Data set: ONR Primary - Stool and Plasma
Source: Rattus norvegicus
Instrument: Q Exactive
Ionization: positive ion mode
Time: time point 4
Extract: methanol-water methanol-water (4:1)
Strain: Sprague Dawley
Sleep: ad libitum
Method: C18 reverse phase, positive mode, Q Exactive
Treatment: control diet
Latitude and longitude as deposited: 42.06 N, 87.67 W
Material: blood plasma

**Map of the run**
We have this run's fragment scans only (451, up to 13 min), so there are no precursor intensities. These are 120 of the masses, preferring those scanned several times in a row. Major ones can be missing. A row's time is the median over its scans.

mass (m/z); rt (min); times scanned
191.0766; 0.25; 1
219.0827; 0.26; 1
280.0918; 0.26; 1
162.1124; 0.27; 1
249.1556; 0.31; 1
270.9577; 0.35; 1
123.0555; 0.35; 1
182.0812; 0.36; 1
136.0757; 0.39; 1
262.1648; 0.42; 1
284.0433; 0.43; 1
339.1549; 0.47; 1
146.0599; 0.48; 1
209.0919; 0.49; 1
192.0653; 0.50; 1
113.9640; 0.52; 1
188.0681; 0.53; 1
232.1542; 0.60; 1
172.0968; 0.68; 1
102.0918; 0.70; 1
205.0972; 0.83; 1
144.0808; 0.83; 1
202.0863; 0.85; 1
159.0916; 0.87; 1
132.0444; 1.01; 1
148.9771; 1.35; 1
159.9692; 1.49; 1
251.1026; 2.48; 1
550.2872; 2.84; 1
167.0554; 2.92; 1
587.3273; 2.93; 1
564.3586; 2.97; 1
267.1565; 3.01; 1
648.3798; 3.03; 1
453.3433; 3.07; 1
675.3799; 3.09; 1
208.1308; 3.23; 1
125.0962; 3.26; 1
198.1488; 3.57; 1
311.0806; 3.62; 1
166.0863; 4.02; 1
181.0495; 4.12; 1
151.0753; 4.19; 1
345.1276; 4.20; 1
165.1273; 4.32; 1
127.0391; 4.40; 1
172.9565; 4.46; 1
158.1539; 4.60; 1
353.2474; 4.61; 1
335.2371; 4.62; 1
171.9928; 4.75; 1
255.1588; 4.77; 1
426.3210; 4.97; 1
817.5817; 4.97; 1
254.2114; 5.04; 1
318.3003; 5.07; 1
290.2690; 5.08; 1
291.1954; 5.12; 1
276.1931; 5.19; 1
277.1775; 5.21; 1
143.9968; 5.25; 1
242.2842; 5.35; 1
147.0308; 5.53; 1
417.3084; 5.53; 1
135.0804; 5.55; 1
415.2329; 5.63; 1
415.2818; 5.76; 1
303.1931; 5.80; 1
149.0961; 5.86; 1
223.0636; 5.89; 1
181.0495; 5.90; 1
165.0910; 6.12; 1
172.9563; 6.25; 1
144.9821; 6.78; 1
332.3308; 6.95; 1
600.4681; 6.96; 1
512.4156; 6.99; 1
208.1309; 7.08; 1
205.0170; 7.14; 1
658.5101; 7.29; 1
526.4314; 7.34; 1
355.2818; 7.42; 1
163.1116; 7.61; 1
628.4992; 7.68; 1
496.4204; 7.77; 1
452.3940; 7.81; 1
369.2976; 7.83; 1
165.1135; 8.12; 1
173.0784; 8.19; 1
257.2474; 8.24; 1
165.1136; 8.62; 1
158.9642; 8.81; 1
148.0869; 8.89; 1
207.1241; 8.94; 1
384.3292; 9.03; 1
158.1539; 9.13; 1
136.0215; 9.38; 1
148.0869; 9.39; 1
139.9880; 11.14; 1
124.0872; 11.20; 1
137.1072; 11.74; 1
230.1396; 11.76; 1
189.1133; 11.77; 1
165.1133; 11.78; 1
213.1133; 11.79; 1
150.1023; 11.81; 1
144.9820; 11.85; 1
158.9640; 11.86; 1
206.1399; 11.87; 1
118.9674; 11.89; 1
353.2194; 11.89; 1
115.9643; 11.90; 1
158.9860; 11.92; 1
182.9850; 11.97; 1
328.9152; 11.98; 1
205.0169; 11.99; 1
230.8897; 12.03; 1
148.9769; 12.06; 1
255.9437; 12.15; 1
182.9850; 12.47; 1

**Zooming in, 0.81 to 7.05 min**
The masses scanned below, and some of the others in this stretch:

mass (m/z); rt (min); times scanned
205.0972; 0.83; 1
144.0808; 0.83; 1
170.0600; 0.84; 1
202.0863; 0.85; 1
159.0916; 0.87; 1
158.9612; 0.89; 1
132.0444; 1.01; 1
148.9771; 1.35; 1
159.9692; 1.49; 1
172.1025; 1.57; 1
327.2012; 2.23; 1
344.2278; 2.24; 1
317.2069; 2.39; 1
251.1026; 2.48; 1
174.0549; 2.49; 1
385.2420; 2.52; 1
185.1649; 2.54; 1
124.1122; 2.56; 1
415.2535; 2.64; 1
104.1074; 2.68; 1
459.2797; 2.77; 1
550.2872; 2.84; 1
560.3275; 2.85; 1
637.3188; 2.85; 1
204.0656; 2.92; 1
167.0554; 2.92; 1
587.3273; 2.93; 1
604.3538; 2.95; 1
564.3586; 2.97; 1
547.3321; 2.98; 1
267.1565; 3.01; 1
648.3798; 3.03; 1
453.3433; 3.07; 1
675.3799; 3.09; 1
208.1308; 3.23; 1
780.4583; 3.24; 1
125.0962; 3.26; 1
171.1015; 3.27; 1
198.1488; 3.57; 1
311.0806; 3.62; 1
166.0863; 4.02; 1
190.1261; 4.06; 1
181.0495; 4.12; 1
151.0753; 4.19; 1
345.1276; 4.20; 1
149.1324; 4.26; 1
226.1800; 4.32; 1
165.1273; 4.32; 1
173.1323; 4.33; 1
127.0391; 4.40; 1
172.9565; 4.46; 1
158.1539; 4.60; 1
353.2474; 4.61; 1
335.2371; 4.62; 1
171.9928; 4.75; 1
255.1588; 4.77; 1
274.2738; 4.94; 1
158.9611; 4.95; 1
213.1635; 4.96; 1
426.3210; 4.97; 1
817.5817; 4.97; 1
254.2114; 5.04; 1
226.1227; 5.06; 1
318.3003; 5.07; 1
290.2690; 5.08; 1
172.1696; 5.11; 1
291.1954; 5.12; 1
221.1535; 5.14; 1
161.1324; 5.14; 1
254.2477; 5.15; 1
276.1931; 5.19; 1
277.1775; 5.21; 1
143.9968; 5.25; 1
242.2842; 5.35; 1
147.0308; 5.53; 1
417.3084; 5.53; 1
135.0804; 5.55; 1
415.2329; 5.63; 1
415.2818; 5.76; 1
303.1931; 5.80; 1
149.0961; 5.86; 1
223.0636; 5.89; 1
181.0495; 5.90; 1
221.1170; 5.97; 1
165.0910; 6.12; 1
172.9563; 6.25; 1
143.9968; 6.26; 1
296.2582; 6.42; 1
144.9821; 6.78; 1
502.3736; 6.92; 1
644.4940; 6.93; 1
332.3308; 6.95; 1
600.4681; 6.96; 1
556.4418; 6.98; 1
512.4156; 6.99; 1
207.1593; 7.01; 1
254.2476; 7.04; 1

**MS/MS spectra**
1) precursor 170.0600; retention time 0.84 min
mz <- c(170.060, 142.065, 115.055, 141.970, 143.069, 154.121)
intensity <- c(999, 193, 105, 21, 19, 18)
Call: Ion formula C11H8NO+; adduct and structure open.
Peak formulas, by exact mass:
115.055 = C9H7+ loss of C2HNO
142.065 = C10H8N+ loss of CO
170.060 = C11H8NO+ (precursor)

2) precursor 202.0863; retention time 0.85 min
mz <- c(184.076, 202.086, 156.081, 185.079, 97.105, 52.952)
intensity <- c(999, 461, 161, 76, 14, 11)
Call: Level 4: C12H11NO2 | [M+H]+.
Peak formulas, by exact mass:
156.081 = C11H10N+ loss of CH2O2
184.076 = C12H10NO+ loss of H2O
202.086 = C12H12NO2+ (precursor)

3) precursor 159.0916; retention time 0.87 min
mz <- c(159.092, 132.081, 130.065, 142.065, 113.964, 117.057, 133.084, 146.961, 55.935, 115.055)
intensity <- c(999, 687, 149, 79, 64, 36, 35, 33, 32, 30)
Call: Ion formula C10H11N2+; adduct and structure open.
Peak formulas, by exact mass:
115.055 = C9H7+ loss of CH4N2
130.065 = C9H8N+ loss of CH3N
132.081 = C9H10N+ loss of HCN
142.065 = C10H8N+ loss of NH3
159.092 = C10H11N2+ (precursor)

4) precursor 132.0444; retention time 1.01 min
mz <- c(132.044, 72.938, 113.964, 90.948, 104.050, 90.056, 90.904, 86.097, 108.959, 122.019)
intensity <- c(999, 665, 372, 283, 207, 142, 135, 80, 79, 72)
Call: Ion formula probably C8H6NO+. This spectrum alone may not be enough to confirm it.

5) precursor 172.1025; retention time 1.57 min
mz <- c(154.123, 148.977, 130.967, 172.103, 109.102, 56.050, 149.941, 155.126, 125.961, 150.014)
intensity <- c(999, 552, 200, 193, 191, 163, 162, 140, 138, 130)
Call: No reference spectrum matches. Formula: undetermined. Fragments with one fitting formula: 109.102 C8H13+.

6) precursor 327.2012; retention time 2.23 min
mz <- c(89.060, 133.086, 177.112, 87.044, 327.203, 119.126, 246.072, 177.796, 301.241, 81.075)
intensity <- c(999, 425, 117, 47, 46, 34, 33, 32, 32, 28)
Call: Best structure, with high confidence: heptaethylene glycol, OCCOCCOCCOCCOCCOCCOCCO (C14H30O8, [M+H]+). Class: Organooxygen compounds.
Structure candidates for C14H30O8 [M+H]+, most likely first:
heptaethylene glycol, OCCOCCOCCOCCOCCOCCOCCO, p=0.96
something else, p=0.04
Peak formulas, by exact mass:
87.044 = C4H7O2+
89.060 = C4H9O2+
133.086 = C6H13O3+
177.112 = C8H17O4+
327.203 = C14H31O8+ (precursor)

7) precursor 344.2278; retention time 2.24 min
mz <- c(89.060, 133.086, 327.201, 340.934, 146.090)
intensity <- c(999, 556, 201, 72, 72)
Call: Elutes with scan 6, and together they fit one molecule, C14H30O8, as [M+H]+ there and [M+NH4]+ here. Best structure, with high confidence: heptaethylene glycol, OCCOCCOCCOCCOCCOCCOCCO (C14H30O8, [M+NH4]+). Class: Organooxygen compounds.
Structure candidates for C14H30O8 [M+NH4]+, most likely first:
heptaethylene glycol, OCCOCCOCCOCCOCCOCCOCCO, p=0.94
something else, p=0.06
Peak formulas, by exact mass:
89.060 = C4H9O2+
133.086 = C6H13O3+

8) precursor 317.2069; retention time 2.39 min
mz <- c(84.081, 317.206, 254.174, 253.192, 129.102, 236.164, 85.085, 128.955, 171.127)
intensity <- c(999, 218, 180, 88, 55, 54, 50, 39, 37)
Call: Ion C15H29N2O5+, likely [M+H]+ of C15H28N2O5; structure open. Class: Carboxylic acids and derivatives.
Structure candidates for C15H28N2O5 [M+H]+, most likely first:
9-[[(5S)-5-amino-5-carboxypentyl]amino]-9-oxononanoic acid, NC(CCCCNC(=O)CCCCCCCC(=O)O)C(=O)O, p=0.34
9-[[(1S)-5-amino-1-carboxypentyl]amino]-9-oxononanoic acid, NCCCCC(NC(=O)CCCCCCCC(=O)O)C(=O)O (in silico), p=0.13
something else, p=0.53
Peak formulas, by exact mass:
84.081 = C5H10N+
129.102 = C6H13N2O+
236.164 = C14H22NO2+
253.192 = C14H25N2O2+ loss of CH2O2 + H2O
317.206 = C15H29N2O5+ (precursor)

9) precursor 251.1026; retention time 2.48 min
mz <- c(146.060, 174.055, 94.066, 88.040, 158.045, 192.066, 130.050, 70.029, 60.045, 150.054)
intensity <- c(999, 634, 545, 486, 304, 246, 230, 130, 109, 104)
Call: Level 2: C12H14N2O4 | [M+H]+ | CC(=O)NC(CC(=O)c1ccccc1N)C(=O)O.
Peak formulas, by exact mass:
60.045 = C2H6NO+
70.029 = C3H4NO+
88.040 = C3H6NO2+
94.066 = C6H8N+
130.050 = C5H8NO3+
146.060 = C9H8NO+
158.045 = C6H8NO4+ loss of C6H7N
174.055 = C10H8NO2+ loss of C2H7NO2
192.066 = C10H10NO3+ loss of C2H5NO

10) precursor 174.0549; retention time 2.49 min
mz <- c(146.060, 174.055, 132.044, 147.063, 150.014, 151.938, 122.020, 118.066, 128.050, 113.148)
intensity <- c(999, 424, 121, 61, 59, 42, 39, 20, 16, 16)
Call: Ion formula C10H8NO2+; adduct and structure open.
Structure candidates, most likely first:
(2-oxo-2,3-dihydro-1H-indol-3-yl)acetic acid, O=C(O)CC1C(O)=Nc2ccccc21 as [M+H-H2O]+, p=0.26
N-Phenylmaleimide, O=C1C=CC(=O)N1c1ccccc1 as [M+H]+, p=0.04
something else, p=0.70
Peak formulas, by exact mass:
132.044 = C8H6NO+ loss of C2H2O
146.060 = C9H8NO+ loss of CO
174.055 = C10H8NO2+ (precursor)

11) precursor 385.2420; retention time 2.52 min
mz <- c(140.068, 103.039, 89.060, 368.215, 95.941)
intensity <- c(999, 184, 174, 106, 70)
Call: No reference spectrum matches. Ranked ion formulas (unconfirmed): C16H34N4NaO5+ 0.58. The first would be C16H34N4O5 as [M+Na]+. If C16H34N4NaO5+: assigned product ions: 140.068 C5H11NNaO2+, 103.039 C4H7O3+, 89.060 C4H9O2+.

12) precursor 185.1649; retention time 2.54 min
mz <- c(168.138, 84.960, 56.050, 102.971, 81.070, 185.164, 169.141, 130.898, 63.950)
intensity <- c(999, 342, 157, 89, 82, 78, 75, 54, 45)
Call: Ion formula C10H21N2O+; adduct and structure open.
Peak formulas, by exact mass:
56.050 = C3H6N+
81.070 = C6H9+
168.138 = C10H18NO+ loss of NH3
185.164 = C10H21N2O+ (precursor)

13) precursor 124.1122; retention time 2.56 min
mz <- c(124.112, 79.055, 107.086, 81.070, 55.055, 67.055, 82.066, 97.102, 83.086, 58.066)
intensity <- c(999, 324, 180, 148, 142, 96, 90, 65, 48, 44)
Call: Ion formula C8H14N+; adduct and structure open.
Peak formulas, by exact mass:
55.055 = C4H7+ loss of C4H7N
58.066 = C3H8N+ loss of C5H6
67.055 = C5H7+ loss of C3H7N
79.055 = C6H7+ loss of C2H7N
81.070 = C6H9+ loss of C2H5N
82.066 = C5H8N+ loss of C3H6
83.086 = C6H11+ loss of C2H3N
97.102 = C7H13+ loss of HCN
107.086 = C8H11+ loss of NH3
124.112 = C8H14N+ (precursor)

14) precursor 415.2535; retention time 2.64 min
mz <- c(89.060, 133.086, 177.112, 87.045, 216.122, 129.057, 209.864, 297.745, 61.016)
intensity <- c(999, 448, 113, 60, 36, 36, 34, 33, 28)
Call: Best structure, with high confidence: Nonaethylene glycol, OCCOCCOCCOCCOCCOCCOCCOCCOCCO (C18H38O10, [M+H]+). Class: Organooxygen compounds.
Structure candidates for C18H38O10 [M+H]+, most likely first:
Nonaethylene glycol, OCCOCCOCCOCCOCCOCCOCCOCCOCCO, p=0.91
something else, p=0.09
Peak formulas, by exact mass:
87.045 = C4H7O2+
89.060 = C4H9O2+
133.086 = C6H13O3+
177.112 = C8H17O4+

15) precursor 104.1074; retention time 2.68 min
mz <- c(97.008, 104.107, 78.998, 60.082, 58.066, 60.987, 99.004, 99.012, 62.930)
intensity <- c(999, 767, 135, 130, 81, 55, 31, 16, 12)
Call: Ion formula C5H14NO+; adduct and structure open. Much of the strong signal is not assigned to this ion.

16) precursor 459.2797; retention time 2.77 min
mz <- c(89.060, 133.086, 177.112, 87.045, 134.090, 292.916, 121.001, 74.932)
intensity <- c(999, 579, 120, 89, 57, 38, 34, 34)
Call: Best structure, with high confidence: decaethylene glycol, OCCOCCOCCOCCOCCOCCOCCOCCOCCOCCO (C20H42O11, [M+H]+). Class: Organooxygen compounds.
Structure candidates for C20H42O11 [M+H]+, most likely first:
decaethylene glycol, OCCOCCOCCOCCOCCOCCOCCOCCOCCOCCO, p=0.91
something else, p=0.09
Peak formulas, by exact mass:
87.045 = C4H7O2+
89.060 = C4H9O2+
133.086 = C6H13O3+
177.112 = C8H17O4+

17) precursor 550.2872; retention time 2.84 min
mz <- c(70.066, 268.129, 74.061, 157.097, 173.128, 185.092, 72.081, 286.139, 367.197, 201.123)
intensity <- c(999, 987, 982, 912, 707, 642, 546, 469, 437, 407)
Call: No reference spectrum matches. Formula: undetermined. Fragments with one fitting formula: 173.128 C8H17N2O2+, 157.097 C7H13N2O2+, 74.061 C3H8NO+.

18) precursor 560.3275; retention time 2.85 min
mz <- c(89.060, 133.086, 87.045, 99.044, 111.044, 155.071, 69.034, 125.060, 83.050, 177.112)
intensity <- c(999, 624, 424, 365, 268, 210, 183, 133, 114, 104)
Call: Ion C24H50NO13+, likely [M+NH4]+ of C24H46O13; structure open.
Peak formulas, by exact mass:
69.034 = C4H5O+
83.050 = C5H7O+
87.045 = C4H7O2+
89.060 = C4H9O2+
99.044 = C5H7O2+
111.044 = C6H7O2+
125.060 = C7H9O2+
133.086 = C6H13O3+
155.071 = C8H11O3+
177.112 = C8H17O4+

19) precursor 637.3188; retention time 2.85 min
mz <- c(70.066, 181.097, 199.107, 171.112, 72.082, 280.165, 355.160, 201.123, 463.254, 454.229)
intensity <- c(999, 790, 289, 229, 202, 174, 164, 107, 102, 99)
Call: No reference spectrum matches. Formula: undetermined.

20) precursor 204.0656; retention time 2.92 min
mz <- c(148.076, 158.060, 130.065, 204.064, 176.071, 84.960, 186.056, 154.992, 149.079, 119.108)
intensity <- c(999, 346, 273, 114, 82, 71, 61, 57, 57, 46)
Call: Ion C11H10NO3+, likely [M+H]+ of C11H9NO3; structure open.
Structure candidates for C11H9NO3 [M+H]+, most likely first:
Indole-3-pyrubate, O=C(O)C(=O)Cc1c[nH]c2ccccc12, p=0.18
something else, p=0.82
Peak formulas, by exact mass:
130.065 = C9H8N+ loss of C2H2O3
148.076 = C9H10NO+ loss of C2O2
158.060 = C10H8NO+ loss of CH2O2
176.071 = C10H10NO2+ loss of CO
186.056 = C11H8NO2+ loss of H2O
204.064 = C11H10NO3+ (precursor)

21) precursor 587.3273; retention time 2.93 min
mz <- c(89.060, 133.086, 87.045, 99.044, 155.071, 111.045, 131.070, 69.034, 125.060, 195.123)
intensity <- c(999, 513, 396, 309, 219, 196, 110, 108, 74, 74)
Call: Ion formula C26H51O14+; adduct and structure open.
Peak formulas, by exact mass:
69.034 = C4H5O+
87.045 = C4H7O2+
89.060 = C4H9O2+
99.044 = C5H7O2+
111.045 = C6H7O2+
125.060 = C7H9O2+
131.070 = C6H11O3+
133.086 = C6H13O3+
155.071 = C8H11O3+
195.123 = C8H19O5+

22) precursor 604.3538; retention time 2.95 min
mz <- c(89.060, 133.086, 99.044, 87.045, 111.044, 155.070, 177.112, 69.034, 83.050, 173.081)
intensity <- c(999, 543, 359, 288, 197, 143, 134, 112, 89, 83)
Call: Ion C26H54NO14+, likely [M+NH4]+ of C26H50O14; structure open.
Peak formulas, by exact mass:
69.034 = C4H5O+
83.050 = C5H7O+
87.045 = C4H7O2+
89.060 = C4H9O2+
99.044 = C5H7O2+
111.044 = C6H7O2+
133.086 = C6H13O3+
155.070 = C8H11O3+
173.081 = C8H13O4+
177.112 = C8H17O4+

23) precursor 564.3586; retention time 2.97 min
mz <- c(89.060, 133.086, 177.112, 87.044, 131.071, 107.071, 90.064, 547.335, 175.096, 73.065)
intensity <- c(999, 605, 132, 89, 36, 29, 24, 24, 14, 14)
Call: dodecaethylene glycol, C24H50O13, [M+NH4]+, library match (level 2). SMILES O(CCOCCO)CCOCCOCCOCCOCCOCCOCCOCCOCCOCCO. (Organic oxygen compounds / Organooxygen compounds).
Peak formulas, by exact mass:
73.065 = C4H9O+
87.044 = C4H7O2+
89.060 = C4H9O2+
131.071 = C6H11O3+
133.086 = C6H13O3+
175.096 = C8H15O4+
177.112 = C8H17O4+
547.335 = C24H51O13+ loss of NH3

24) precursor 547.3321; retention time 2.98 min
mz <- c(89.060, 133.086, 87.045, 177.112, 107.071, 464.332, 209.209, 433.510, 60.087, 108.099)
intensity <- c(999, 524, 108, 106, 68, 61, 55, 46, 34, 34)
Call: Comes out with scan 23, and together they fit one molecule, C24H50O13, as [M+NH4]+ there and [M+H]+ here. Likely dodecaethylene glycol, OCCOCCOCCOCCOCCOCCOCCOCCOCCOCCOCCOCCO (C24H50O13, [M+H]+). Class: Organooxygen compounds.
Structure candidates for C24H50O13 [M+H]+, most likely first:
dodecaethylene glycol, OCCOCCOCCOCCOCCOCCOCCOCCOCCOCCOCCOCCO, p=0.83
something else, p=0.17
Peak formulas, by exact mass:
87.045 = C4H7O2+
89.060 = C4H9O2+
107.071 = C4H11O3+
133.086 = C6H13O3+
177.112 = C8H17O4+

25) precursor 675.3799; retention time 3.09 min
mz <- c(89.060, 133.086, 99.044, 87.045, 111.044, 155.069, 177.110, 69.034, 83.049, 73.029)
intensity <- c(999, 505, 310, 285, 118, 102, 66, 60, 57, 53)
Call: Ion formula probably C30H59O16+.
Peak formulas, by exact mass:
69.034 = C4H5O+
73.029 = C3H5O2+
83.049 = C5H7O+
87.045 = C4H7O2+
89.060 = C4H9O2+
99.044 = C5H7O2+
111.044 = C6H7O2+
133.086 = C6H13O3+

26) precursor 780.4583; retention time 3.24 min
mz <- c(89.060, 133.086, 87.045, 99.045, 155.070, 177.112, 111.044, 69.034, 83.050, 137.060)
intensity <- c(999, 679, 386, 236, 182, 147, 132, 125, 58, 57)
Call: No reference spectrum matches. Formula: undetermined. Fragments with one fitting formula: 155.070 C8H11O3+, 137.060 C8H9O2+, 133.086 C6H13O3+, 111.044 C6H7O2+, 99.045 C5H7O2+, 89.060 C4H9O2+, 87.045 C4H7O2+, 83.050 C5H7O+. Possible markers: 133.086 (polyethylene glycol unit), 89.060 (polyethylene glycol unit).

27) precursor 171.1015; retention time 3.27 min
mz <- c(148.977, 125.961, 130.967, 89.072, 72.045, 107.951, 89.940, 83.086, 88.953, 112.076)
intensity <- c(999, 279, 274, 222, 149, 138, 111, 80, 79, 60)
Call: Ion formula C9H15O3+; adduct and structure open. Much of the strong signal is not assigned to this ion.

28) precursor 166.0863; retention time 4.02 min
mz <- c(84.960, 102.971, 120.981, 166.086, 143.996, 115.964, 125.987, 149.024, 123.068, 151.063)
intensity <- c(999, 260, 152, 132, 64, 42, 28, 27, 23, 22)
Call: Ion formula C9H12NO2+; adduct and structure open. Much of the strong signal is not assigned to this ion.

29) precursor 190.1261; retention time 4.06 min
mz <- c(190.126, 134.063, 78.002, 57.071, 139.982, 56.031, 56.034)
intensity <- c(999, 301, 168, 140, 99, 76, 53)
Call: Ion C9H20NOS+, likely [M+H]+ of C9H19NOS; structure open.
Peak formulas, by exact mass:
57.071 = C4H9+
78.002 = CH4NOS+
134.063 = C5H12NOS+ loss of C4H8
190.126 = C9H20NOS+ (precursor)

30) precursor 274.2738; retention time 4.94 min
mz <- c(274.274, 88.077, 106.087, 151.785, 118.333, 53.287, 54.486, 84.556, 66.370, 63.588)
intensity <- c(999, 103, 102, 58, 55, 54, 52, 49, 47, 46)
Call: Ion formula C16H36NO2+; adduct and structure open. This scan alone may not settle the call.

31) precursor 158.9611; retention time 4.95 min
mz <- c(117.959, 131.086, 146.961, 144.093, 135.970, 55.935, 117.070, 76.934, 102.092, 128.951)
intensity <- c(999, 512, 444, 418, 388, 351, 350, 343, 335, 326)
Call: Reads as inorganic or metal-containing ion.

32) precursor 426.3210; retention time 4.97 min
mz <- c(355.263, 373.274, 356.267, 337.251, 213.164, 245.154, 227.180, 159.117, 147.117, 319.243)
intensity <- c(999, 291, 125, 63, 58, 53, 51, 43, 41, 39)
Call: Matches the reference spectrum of cholic acid. Formula C24H40O5, ion [M+NH4]+, structure CC(CCC(=O)O)C1CCC2C3C(O)CC4CC(O)CCC4(C)C3CC(O)C12C. (Lipids and lipid-like molecules / Steroids and steroid derivatives).
Peak formulas, by exact mass:
147.117 = C11H15+
159.117 = C12H15+
213.164 = C16H21+
227.180 = C17H23+
373.274 = C24H37O3+ loss of 2 H2O + NH3

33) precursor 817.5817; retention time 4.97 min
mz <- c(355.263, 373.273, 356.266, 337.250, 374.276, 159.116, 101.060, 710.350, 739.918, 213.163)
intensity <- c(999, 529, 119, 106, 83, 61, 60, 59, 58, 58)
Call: Elutes with scan 32, and together they fit one molecule, C24H40O5, as [M+NH4]+ there and [2M+H]+ here. That would make the ion C48H81O10+.

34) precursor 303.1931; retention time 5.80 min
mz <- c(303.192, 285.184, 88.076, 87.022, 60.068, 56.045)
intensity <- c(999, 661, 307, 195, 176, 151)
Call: Ion formula probably C17H28NaO3+. This scan alone may not settle the call.

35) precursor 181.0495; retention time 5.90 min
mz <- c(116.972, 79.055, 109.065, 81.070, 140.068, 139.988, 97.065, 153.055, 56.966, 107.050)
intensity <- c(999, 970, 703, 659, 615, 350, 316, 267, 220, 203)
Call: Ion formula C9H9O4+; adduct and structure open.
Peak formulas, by exact mass:
79.055 = C6H7+
81.070 = C6H9+ loss of C3O4
97.065 = C6H9O+ loss of C3O3
107.050 = C7H7O+ loss of C2H2O3
109.065 = C7H9O+ loss of C2O3
153.055 = C8H9O3+ loss of CO

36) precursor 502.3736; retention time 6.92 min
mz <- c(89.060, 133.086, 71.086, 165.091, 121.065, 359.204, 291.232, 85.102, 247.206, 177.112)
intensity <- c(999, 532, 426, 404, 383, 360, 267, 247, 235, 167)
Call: Ion C27H52NO7+, likely [M+NH4]+ of C27H48O7; structure open. Class: Benzene and substituted derivatives.
Structure candidates for C27H48O7 [M+NH4]+, most likely first:
CCCCCCC(C)(C)c1ccc(OCCOCCOCCOCCOCCOCCO)cc1, p=0.21
CCCCCCCCCc1ccc(OCCOCCOCCOCCOCCOCCO)cc1, p=0.14
something else, p=0.65
Peak formulas, by exact mass:
71.086 = C5H11+
85.102 = C6H13+
121.065 = C8H9O+
165.091 = C10H13O2+
247.206 = C17H27O+

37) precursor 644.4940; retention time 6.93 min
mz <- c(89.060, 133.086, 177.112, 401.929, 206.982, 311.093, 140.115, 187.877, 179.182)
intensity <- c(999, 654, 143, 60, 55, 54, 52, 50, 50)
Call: Ion C32H70NO11+, likely [M+NH4]+ of C32H66O11; structure open. Class: Organooxygen compounds.
Structure candidates for C32H66O11 [M+NH4]+, most likely first:
CCCCCCCCCCCCOCCOCCOCCOCCOCCOCCOCCOCCOCCOCCO, p=0.37
CC(C)CC(C)CC(CC(C)C)OCCOCCOCCOCCOCCOCCOCCOCCOCCOCCO, p=0.06
CCCCCCCCCCC(C)OCCOCCOCCOCCOCCOCCOCCOCCOCCOCCO (in silico), p=0.04
something else, p=0.53
Peak formulas, by exact mass:
89.060 = C4H9O2+
133.086 = C6H13O3+
177.112 = C8H17O4+

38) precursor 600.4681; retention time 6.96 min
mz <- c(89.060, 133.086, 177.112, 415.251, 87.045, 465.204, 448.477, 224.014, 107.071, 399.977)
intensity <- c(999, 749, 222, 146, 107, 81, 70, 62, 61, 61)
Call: [M+NH4]+ of C30H62O10; probably Polidocanol, CCCCCCCCCCCCOCCOCCOCCOCCOCCOCCOCCOCCOCCO or a near isomer. Class: Organooxygen compounds.
Peak formulas, by exact mass:
87.045 = C4H7O2+
89.060 = C4H9O2+
107.071 = C4H11O3+
133.086 = C6H13O3+
177.112 = C8H17O4+

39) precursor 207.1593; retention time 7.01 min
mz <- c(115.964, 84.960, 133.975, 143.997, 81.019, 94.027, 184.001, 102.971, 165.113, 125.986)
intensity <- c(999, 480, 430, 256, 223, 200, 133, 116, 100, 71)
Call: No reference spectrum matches. Formula: undetermined. Losses from the precursor: C3H6 to 165.113.

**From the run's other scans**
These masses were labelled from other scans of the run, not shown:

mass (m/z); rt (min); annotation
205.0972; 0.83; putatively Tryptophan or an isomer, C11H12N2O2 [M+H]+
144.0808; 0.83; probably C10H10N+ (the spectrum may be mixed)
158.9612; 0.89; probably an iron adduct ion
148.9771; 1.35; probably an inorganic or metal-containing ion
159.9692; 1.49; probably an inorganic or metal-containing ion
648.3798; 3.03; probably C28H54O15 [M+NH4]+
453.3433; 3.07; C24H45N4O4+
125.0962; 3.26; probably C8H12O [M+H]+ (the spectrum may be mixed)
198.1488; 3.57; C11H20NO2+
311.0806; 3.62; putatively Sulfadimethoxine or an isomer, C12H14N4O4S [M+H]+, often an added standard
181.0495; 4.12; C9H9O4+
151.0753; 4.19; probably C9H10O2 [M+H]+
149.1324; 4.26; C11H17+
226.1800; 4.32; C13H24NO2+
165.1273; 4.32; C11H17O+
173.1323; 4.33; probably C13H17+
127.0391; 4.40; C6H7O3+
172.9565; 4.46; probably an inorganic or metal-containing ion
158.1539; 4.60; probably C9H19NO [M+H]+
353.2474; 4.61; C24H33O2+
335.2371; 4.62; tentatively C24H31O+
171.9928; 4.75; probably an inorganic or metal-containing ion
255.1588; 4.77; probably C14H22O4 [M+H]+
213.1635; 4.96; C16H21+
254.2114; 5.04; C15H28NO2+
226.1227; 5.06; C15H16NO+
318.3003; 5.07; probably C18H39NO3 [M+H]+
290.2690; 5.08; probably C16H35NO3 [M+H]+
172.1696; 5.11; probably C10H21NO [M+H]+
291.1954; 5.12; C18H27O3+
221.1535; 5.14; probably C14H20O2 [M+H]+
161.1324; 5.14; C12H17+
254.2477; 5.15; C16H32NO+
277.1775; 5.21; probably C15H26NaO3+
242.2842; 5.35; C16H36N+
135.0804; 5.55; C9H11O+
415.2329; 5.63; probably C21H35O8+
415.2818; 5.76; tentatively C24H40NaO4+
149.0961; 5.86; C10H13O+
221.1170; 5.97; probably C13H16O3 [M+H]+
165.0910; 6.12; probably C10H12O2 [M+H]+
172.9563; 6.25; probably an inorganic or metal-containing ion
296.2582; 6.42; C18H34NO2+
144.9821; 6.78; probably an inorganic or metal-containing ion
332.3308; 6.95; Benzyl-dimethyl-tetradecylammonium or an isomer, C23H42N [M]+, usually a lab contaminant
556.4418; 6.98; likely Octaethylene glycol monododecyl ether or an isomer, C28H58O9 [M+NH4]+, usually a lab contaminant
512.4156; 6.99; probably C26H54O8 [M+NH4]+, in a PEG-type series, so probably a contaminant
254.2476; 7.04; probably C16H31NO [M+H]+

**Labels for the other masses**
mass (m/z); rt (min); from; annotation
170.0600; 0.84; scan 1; C11H8NO+
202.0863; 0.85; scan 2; probably C12H11NO2 [M+H]+
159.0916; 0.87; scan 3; C10H11N2+
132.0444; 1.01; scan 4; tentatively C8H6NO+
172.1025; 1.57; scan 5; unlabelled
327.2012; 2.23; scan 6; heptaethylene glycol, C14H30O8 [M+H]+, usually a lab contaminant
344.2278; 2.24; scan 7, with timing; probably [M+NH4]+ of the molecule that gives 327.2012 (heptaethylene glycol), usually a lab contaminant
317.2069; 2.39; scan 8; probably C15H28N2O5 [M+H]+
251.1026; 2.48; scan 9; putatively CC(=O)NC(CC(=O)c1ccccc1N)C(=O)O, C12H14N2O4 [M+H]+
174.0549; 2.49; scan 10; C10H8NO2+
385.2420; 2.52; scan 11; unlabelled
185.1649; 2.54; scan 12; C10H21N2O+
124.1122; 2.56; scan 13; C8H14N+
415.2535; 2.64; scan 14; Nonaethylene glycol, C18H38O10 [M+H]+, usually a lab contaminant
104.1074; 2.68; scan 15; probably C5H14NO+ (the spectrum may be mixed)
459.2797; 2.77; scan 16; decaethylene glycol, C20H42O11 [M+H]+, usually a lab contaminant
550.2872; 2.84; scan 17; unlabelled
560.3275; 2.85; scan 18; probably C24H46O13 [M+NH4]+
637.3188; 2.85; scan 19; unlabelled
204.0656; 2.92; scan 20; probably C11H9NO3 [M+H]+
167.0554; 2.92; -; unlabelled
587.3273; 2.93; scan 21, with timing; probably [M+H]+ of the molecule that gives 604.3538 (C26H50O14)
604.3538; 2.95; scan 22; probably C26H50O14 [M+NH4]+
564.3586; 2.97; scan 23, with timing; probably [M+NH4]+ of the molecule that gives 547.3321 (likely dodecaethylene glycol), usually a lab contaminant
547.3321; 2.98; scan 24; likely dodecaethylene glycol, C24H50O13 [M+H]+, usually a lab contaminant
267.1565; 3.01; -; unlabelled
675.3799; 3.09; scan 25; tentatively C30H59O16+
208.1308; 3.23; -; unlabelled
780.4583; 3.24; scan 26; unlabelled
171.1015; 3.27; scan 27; probably C9H15O3+ (the spectrum may be mixed)
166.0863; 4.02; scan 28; probably C9H12NO2+ (the spectrum may be mixed)
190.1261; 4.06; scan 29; probably C9H19NOS [M+H]+
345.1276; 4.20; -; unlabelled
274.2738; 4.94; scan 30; probably C16H36NO2+
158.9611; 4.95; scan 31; probably an inorganic or metal-containing ion
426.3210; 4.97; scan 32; putatively cholic acid, C24H40O5 [M+NH4]+
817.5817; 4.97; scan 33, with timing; probably [2M+H]+ of the molecule that gives 426.3210 (putatively cholic acid)
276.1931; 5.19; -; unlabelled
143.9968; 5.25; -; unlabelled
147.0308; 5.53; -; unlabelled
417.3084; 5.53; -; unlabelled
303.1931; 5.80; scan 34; tentatively C17H28NaO3+
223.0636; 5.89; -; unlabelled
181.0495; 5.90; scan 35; C9H9O4+
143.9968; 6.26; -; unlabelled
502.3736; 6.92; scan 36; probably C27H48O7 [M+NH4]+
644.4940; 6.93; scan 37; probably C32H66O11 [M+NH4]+, in a PEG-type series, so probably a contaminant
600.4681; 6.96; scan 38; likely Polidocanol or an isomer, C30H62O10 [M+NH4]+, usually a lab contaminant
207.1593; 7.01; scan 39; unlabelled

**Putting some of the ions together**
- At 2.23 min, 2 masses probably come from one molecule, heptaethylene glycol (C14H30O8), usually a lab contaminant: 327.2012 [M+H]+ and 344.2278 [M+NH4]+.
- At 2.95 min, 2 masses probably come from one molecule, C26H50O14: 604.3538 [M+NH4]+ and 587.3273 [M+H]+.
- At 2.98 min, 2 masses probably come from one molecule, likely dodecaethylene glycol (C24H50O13), usually a lab contaminant: 547.3321 [M+H]+ and 564.3586 [M+NH4]+.
- At 4.97 min, 2 masses probably come from one molecule, putatively cholic acid (C24H40O5): 426.3210 [M+NH4]+ and 817.5817 [2M+H]+.